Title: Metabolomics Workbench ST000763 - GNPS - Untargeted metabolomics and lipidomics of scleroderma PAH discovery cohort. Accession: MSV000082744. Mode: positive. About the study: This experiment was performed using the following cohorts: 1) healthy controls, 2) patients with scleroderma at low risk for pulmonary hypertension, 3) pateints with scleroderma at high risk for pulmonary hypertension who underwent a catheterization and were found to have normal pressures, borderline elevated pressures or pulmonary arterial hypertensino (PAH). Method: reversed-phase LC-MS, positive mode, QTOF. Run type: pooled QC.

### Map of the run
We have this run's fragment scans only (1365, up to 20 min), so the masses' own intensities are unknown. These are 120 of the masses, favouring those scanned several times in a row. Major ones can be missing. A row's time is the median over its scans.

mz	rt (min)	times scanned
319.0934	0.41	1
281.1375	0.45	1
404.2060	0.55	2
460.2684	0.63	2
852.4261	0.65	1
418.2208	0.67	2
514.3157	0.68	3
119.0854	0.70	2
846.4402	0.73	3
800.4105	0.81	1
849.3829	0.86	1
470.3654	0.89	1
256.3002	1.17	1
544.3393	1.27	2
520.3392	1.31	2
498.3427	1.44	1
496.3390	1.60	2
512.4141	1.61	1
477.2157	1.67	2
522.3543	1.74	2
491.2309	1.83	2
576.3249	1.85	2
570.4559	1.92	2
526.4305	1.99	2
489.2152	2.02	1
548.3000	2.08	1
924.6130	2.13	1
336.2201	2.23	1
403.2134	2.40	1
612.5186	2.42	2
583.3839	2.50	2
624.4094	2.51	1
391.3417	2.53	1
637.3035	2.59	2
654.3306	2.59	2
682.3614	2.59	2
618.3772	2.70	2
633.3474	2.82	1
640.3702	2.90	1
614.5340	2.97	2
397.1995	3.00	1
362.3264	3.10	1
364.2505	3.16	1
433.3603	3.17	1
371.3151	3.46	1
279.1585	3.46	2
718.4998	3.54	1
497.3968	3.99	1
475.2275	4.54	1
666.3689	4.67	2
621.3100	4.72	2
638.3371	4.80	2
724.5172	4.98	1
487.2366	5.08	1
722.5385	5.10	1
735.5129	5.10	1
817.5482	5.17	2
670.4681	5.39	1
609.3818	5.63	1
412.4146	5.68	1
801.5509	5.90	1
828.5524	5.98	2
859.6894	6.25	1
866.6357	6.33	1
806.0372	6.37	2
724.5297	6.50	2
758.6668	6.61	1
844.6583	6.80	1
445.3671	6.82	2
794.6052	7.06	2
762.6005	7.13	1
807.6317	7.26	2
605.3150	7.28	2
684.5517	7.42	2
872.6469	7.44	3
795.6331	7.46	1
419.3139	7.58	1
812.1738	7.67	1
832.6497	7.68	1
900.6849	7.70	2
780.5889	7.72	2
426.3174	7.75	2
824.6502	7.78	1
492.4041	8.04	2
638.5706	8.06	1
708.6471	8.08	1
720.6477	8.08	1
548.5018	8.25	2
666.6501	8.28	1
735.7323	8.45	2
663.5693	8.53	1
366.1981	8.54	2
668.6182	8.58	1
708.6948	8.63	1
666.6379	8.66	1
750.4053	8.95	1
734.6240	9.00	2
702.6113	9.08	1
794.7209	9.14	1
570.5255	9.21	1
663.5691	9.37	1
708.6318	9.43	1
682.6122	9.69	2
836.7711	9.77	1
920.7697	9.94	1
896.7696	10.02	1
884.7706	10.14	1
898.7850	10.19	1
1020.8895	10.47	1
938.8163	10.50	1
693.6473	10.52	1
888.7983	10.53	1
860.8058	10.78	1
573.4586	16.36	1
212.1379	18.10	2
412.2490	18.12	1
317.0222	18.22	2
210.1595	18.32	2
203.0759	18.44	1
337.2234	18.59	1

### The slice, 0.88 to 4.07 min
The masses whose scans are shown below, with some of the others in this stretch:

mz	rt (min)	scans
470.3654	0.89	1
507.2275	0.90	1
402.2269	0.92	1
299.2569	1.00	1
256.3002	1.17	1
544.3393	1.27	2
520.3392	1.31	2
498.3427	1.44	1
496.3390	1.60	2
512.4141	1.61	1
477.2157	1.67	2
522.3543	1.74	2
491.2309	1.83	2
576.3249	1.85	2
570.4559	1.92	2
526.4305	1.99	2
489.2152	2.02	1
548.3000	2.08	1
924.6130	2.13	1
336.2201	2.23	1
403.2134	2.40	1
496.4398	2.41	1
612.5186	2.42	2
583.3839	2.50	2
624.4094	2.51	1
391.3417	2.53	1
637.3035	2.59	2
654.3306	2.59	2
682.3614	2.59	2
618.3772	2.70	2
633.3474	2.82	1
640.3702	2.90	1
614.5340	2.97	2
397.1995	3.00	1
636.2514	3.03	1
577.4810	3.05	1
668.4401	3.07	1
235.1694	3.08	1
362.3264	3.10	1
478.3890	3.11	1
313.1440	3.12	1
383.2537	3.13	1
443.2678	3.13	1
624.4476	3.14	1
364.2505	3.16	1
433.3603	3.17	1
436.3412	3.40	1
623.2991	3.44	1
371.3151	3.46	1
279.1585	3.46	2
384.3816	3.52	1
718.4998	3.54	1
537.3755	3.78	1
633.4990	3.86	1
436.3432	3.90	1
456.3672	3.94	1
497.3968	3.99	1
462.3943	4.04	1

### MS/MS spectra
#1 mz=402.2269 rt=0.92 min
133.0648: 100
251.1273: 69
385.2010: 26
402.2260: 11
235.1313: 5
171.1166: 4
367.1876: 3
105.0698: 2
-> Tentative composition C23H32NO5+.
Peaks:
  133.0648: C9H9O+
  251.1273: C14H19O4+ (C9H13NO lost)
  385.2010: C23H29O5+ (NH3 lost)
  402.2260: C23H32NO5+ (precursor)

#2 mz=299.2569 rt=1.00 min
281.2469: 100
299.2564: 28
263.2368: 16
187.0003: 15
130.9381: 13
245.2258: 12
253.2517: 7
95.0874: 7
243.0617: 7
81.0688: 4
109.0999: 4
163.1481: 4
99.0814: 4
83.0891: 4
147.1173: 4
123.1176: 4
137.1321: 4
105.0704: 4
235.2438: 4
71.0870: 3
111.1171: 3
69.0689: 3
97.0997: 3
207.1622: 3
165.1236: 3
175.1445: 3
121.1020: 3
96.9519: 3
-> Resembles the [M+H]+ spectrum of FA 18:2;O (m/z 297.2424); the precursor differs by +H2. (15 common, 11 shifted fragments) So [M+H]+ of C18H34O3. The scaffold is a hypothesis.
Peaks:
  99.0814: C6H11O+
  105.0704: C8H9+
  111.1171: C8H15+ (C10H20O3 lost)
  121.1020: C9H13+
  123.1176: C9H15+ (C9H20O3 lost)
  137.1321: C10H17+ (C8H18O3 lost)
  147.1173: C11H15+
  163.1481: C12H19+
  245.2258: C18H29+ (3 H2O lost)
  253.2517: C17H33O+ (CH2O2 lost)
  263.2368: C18H31O+ (2 H2O lost)
  281.2469: C18H33O2+ (H2O lost)
  299.2564: C18H35O3+ (precursor)

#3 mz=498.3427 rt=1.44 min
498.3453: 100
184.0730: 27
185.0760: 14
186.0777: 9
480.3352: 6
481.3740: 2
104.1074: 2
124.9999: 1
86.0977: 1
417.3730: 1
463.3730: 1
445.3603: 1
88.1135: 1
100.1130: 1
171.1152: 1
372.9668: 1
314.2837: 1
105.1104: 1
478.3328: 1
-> Mass differences fit H2O to 480.3352. Fragments with one fitting formula: 104.1074 C5H14NO+.

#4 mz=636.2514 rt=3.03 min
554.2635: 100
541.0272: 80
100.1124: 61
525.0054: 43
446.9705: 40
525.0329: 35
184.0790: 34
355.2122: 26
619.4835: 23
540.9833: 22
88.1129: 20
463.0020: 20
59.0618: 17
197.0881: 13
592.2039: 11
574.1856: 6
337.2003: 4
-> Fragments with one fitting formula: 100.1124 C6H14N+, 88.1129 C5H14N+.

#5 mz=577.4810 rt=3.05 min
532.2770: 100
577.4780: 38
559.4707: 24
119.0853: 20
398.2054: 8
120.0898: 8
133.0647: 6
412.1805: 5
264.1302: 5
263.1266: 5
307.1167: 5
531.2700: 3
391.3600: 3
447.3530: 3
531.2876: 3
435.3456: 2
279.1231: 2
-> Tentative composition C36H65O5+. This scan alone may not settle the call.

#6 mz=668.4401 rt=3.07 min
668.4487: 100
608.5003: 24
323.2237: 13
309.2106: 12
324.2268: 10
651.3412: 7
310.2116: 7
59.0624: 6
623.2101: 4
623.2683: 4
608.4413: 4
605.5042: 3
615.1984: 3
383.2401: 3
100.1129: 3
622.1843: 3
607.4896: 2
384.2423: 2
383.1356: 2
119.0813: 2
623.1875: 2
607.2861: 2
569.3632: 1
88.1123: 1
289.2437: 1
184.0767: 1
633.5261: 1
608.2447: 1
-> Fragments with one fitting formula: 119.0813 C4H11N2O2+, 100.1129 C6H14N+, 88.1123 C5H14N+.

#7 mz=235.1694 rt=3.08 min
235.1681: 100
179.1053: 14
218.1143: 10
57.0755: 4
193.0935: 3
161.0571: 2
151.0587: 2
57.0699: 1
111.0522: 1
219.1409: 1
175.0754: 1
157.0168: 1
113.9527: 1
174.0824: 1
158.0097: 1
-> Ion formula C15H23O2+; adduct and structure open. This scan alone may not settle the call.

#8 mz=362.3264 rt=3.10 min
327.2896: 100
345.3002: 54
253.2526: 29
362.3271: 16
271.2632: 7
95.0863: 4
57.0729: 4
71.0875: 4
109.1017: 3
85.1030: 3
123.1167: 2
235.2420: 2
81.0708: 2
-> Likely the lipid MG 17:0 (C20H40O4, [M+NH4]+).
Peaks:
  95.0863: C7H11+
  253.2526: C17H33O+
  271.2632: C17H35O2+ (C3H9NO2 lost)
  327.2896: C20H39O3+ (H2O + NH3 lost)
  345.3002: C20H41O4+ (NH3 lost)
  362.3271: C20H44NO4+ (precursor)

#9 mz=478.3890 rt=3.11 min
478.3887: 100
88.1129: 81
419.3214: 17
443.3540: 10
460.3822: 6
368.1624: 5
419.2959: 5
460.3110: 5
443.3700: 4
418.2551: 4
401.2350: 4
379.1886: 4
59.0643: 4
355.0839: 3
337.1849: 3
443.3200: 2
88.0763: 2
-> Ion formula C29H52NO4+; adduct and structure open. This scan alone may not settle the call.
Peaks:
  88.1129: C5H14N+
  443.3540: C29H47O3+ (H2O + NH3 lost)
  478.3887: C29H52NO4+ (precursor)

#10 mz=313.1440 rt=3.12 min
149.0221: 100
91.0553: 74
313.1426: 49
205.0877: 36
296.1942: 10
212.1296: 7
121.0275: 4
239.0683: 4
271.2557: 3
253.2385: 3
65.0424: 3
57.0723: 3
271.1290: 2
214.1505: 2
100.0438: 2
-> Ion formula C19H21O4+; adduct and structure open. This scan alone may not settle the call.

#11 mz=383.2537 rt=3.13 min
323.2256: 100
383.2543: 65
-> Tentative composition C20H40KO4+. Another ion of the same compound would help confirm this.

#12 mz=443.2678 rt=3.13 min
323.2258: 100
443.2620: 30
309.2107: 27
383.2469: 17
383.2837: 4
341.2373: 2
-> Ranked ion formulas (unconfirmed): C21H39N4O4S+ 0.27. Mass differences fit C2H4O2 to 383.2469.

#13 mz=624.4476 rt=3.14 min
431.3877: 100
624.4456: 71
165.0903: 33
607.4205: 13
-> Likely formula C35H58O8 ([M+NH4]+, ion C35H62NO8+).
Candidates for C35H58O8 [M+NH4]+, with the chance of each:
  Cc1c(C)c2c(c(C)c1OC1OC(C(=O)O)C(O)C(O)C1O)CCC(C)(CCCC(C)CCCC(C)CCCC(C)C)O2 (in silico), p=0.23
  none of these, p=0.77
Peaks:
  165.0903: C10H13O2+
  431.3877: C29H51O2+ (C6H11NO6 lost)
  607.4205: C35H59O8+ (NH3 lost)
  624.4456: C35H62NO8+ (precursor)

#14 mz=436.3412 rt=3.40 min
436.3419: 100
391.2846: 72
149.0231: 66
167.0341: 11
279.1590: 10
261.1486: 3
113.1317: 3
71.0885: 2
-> Likely formula C26H42O4 ([M+NH4]+, ion C26H46NO4+).
Peaks:
  149.0231: C8H5O3+
  167.0341: C8H7O4+
  279.1590: C16H23O4+ (C10H23N lost)
  391.2846: C24H39O4+ (C2H7N lost)
  436.3419: C26H46NO4+ (precursor)

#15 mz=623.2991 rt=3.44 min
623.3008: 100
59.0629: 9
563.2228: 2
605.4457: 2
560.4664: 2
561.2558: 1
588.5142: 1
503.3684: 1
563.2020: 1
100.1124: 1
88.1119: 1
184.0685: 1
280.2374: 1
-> Fragments with one fitting formula: 100.1124 C6H14N+, 88.1119 C5H14N+.

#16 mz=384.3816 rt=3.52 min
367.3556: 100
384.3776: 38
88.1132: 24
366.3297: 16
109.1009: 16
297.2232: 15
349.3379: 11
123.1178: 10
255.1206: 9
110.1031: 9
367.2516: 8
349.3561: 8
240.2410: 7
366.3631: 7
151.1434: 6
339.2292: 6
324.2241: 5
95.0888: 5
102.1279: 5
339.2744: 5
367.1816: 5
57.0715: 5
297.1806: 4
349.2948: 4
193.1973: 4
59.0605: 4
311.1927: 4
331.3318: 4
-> Tentative composition C24H50NO2+.
Peaks:
  102.1279: C6H16N+
  109.1009: C8H13+
  123.1178: C9H15+
  367.3556: C24H47O2+ (NH3 lost)

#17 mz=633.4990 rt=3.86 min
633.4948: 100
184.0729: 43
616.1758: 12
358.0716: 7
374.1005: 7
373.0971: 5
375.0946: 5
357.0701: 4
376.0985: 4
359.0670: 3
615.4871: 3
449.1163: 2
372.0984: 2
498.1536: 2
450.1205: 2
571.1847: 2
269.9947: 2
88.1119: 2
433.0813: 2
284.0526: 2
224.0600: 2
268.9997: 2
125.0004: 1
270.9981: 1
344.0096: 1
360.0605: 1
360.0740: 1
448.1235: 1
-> [M+H]+ of SM 29:1;O2, C34H69N2O6P (rule-based lipid annotation). Sum composition; the individual chains are not resolved.
Peaks:
  88.1119: C5H14N+
  184.0729: C5H15NO4P+
  615.4871: C34H68N2O5P+ (H2O lost)
  633.4948: C34H70N2O6P+ (precursor)

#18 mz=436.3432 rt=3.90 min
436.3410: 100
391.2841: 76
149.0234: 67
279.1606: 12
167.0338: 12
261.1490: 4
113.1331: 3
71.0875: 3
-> Likely formula C26H42O4 ([M+NH4]+, ion C26H46NO4+).
Peaks:
  113.1331: C8H17+
  149.0234: C8H5O3+
  167.0338: C8H7O4+
  279.1606: C16H23O4+ (C10H23N lost)
  391.2841: C24H39O4+ (C2H7N lost)
  436.3410: C26H46NO4+ (precursor)

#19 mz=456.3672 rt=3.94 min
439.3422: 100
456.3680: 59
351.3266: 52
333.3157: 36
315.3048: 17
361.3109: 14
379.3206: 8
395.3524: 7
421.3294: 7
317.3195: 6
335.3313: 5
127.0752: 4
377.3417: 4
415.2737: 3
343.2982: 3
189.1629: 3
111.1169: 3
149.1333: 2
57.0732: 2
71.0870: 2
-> Likely formula C26H46O5 ([M+NH4]+, ion C26H50NO5+). Class: Fatty Acyls.
Candidates for C26H46O5 [M+NH4]+, with the chance of each:
  CCCCCCCCCCCCCCCCCC=C1CC(CO)(COC(C)=O)OC1=O, p=0.46
  none of these, p=0.54
Peaks:
  315.3048: C23H39+
  317.3195: C23H41+ (C3H9NO5 lost)
  333.3157: C23H41O+ (C3H9NO4 lost)
  335.3313: C23H43O+ (C3H7NO4 lost)
  351.3266: C23H43O2+ (C3H7NO3 lost)
  361.3109: C24H41O2+
  379.3206: C24H43O3+ (C2H7NO2 lost)
  395.3524: C25H47O3+ (CH3NO2 lost)
  421.3294: C26H45O4+ (H2O + NH3 lost)
  439.3422: C26H47O5+ (NH3 lost)
  456.3680: C26H50NO5+ (precursor)

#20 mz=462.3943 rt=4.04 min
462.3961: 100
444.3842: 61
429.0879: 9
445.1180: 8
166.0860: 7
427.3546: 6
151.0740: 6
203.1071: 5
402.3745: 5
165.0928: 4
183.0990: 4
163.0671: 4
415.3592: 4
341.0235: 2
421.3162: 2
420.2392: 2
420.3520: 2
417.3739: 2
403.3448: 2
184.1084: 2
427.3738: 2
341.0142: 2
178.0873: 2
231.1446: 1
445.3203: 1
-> Ion formula C29H52NO3+; adduct and structure open.
Peaks:
  166.0860: C9H12NO2+
  203.1071: C13H15O2+
  402.3745: C27H48NO+ (C2H4O2 lost)
  415.3592: C28H47O2+ (CH5NO lost)
  444.3842: C29H50NO2+ (H2O lost)
  462.3961: C29H52NO3+ (precursor)

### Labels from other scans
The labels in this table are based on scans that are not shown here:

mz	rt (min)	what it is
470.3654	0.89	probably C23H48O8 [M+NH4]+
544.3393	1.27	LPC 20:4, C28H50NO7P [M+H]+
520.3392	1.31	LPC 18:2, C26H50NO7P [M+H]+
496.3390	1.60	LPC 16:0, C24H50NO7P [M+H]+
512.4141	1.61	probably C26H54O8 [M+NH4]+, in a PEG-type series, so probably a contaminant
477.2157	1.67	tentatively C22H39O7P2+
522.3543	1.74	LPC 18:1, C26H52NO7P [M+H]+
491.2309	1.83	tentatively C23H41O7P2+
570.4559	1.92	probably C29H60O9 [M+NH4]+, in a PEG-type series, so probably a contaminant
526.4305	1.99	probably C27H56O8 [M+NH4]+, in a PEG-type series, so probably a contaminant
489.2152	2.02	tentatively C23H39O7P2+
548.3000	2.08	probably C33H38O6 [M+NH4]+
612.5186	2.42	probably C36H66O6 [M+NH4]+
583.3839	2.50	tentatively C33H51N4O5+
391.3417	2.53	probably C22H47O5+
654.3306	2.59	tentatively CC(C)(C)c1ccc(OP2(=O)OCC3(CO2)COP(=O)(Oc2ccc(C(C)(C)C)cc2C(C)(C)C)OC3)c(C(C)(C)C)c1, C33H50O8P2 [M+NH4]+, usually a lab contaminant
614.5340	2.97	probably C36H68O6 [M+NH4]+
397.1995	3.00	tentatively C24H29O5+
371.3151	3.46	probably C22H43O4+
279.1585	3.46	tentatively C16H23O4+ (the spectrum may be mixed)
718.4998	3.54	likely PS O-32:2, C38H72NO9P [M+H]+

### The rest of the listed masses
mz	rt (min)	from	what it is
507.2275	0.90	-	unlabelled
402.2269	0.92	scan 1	tentatively C23H32NO5+
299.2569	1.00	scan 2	probably C18H34O3 [M+H]+
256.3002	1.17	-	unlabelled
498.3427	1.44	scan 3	unlabelled
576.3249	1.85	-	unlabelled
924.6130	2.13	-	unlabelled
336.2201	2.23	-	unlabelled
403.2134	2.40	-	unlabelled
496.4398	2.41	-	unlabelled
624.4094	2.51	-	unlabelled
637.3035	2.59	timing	probably [M+H]+ of the molecule that gives 654.3306 (C33H50O8P2), usually a lab contaminant
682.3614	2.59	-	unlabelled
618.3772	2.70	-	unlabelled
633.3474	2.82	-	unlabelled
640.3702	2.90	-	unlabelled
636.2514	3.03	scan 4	unlabelled
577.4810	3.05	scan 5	tentatively C36H65O5+
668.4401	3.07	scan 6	unlabelled
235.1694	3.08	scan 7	probably C15H23O2+
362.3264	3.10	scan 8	likely MG 17:0, C20H40O4 [M+NH4]+
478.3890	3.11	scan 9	probably C29H52NO4+
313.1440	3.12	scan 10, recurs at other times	probably C19H21O4+ (perhaps background, or a peak's tail)
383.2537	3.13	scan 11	tentatively C20H40KO4+
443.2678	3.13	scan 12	unlabelled
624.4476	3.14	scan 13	probably C35H58O8 [M+NH4]+
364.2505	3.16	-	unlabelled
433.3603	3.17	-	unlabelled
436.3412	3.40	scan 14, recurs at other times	probably C26H42O4 [M+NH4]+ (perhaps background, or a peak's tail)
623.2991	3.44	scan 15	unlabelled
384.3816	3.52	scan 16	tentatively C24H50NO2+
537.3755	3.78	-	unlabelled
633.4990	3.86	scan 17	SM 29:1;O2, C34H69N2O6P [M+H]+
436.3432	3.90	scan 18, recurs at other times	probably C26H42O4 [M+NH4]+ (perhaps background, or a peak's tail)
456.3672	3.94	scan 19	probably C26H46O5 [M+NH4]+
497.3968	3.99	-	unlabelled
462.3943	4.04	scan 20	C29H52NO3+

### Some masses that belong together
- At 2.59 min, 2 masses probably come from one molecule, tentatively CC(C)(C)c1ccc(OP2(=O)OCC3(CO2)COP(=O)(Oc2ccc(C(C)(C)C)cc2C(C)(C)C)OC3)c(C(C)(C)C)c1 (C33H50O8P2), usually a lab contaminant: 654.3306 [M+NH4]+ and 637.3035 [M+H]+.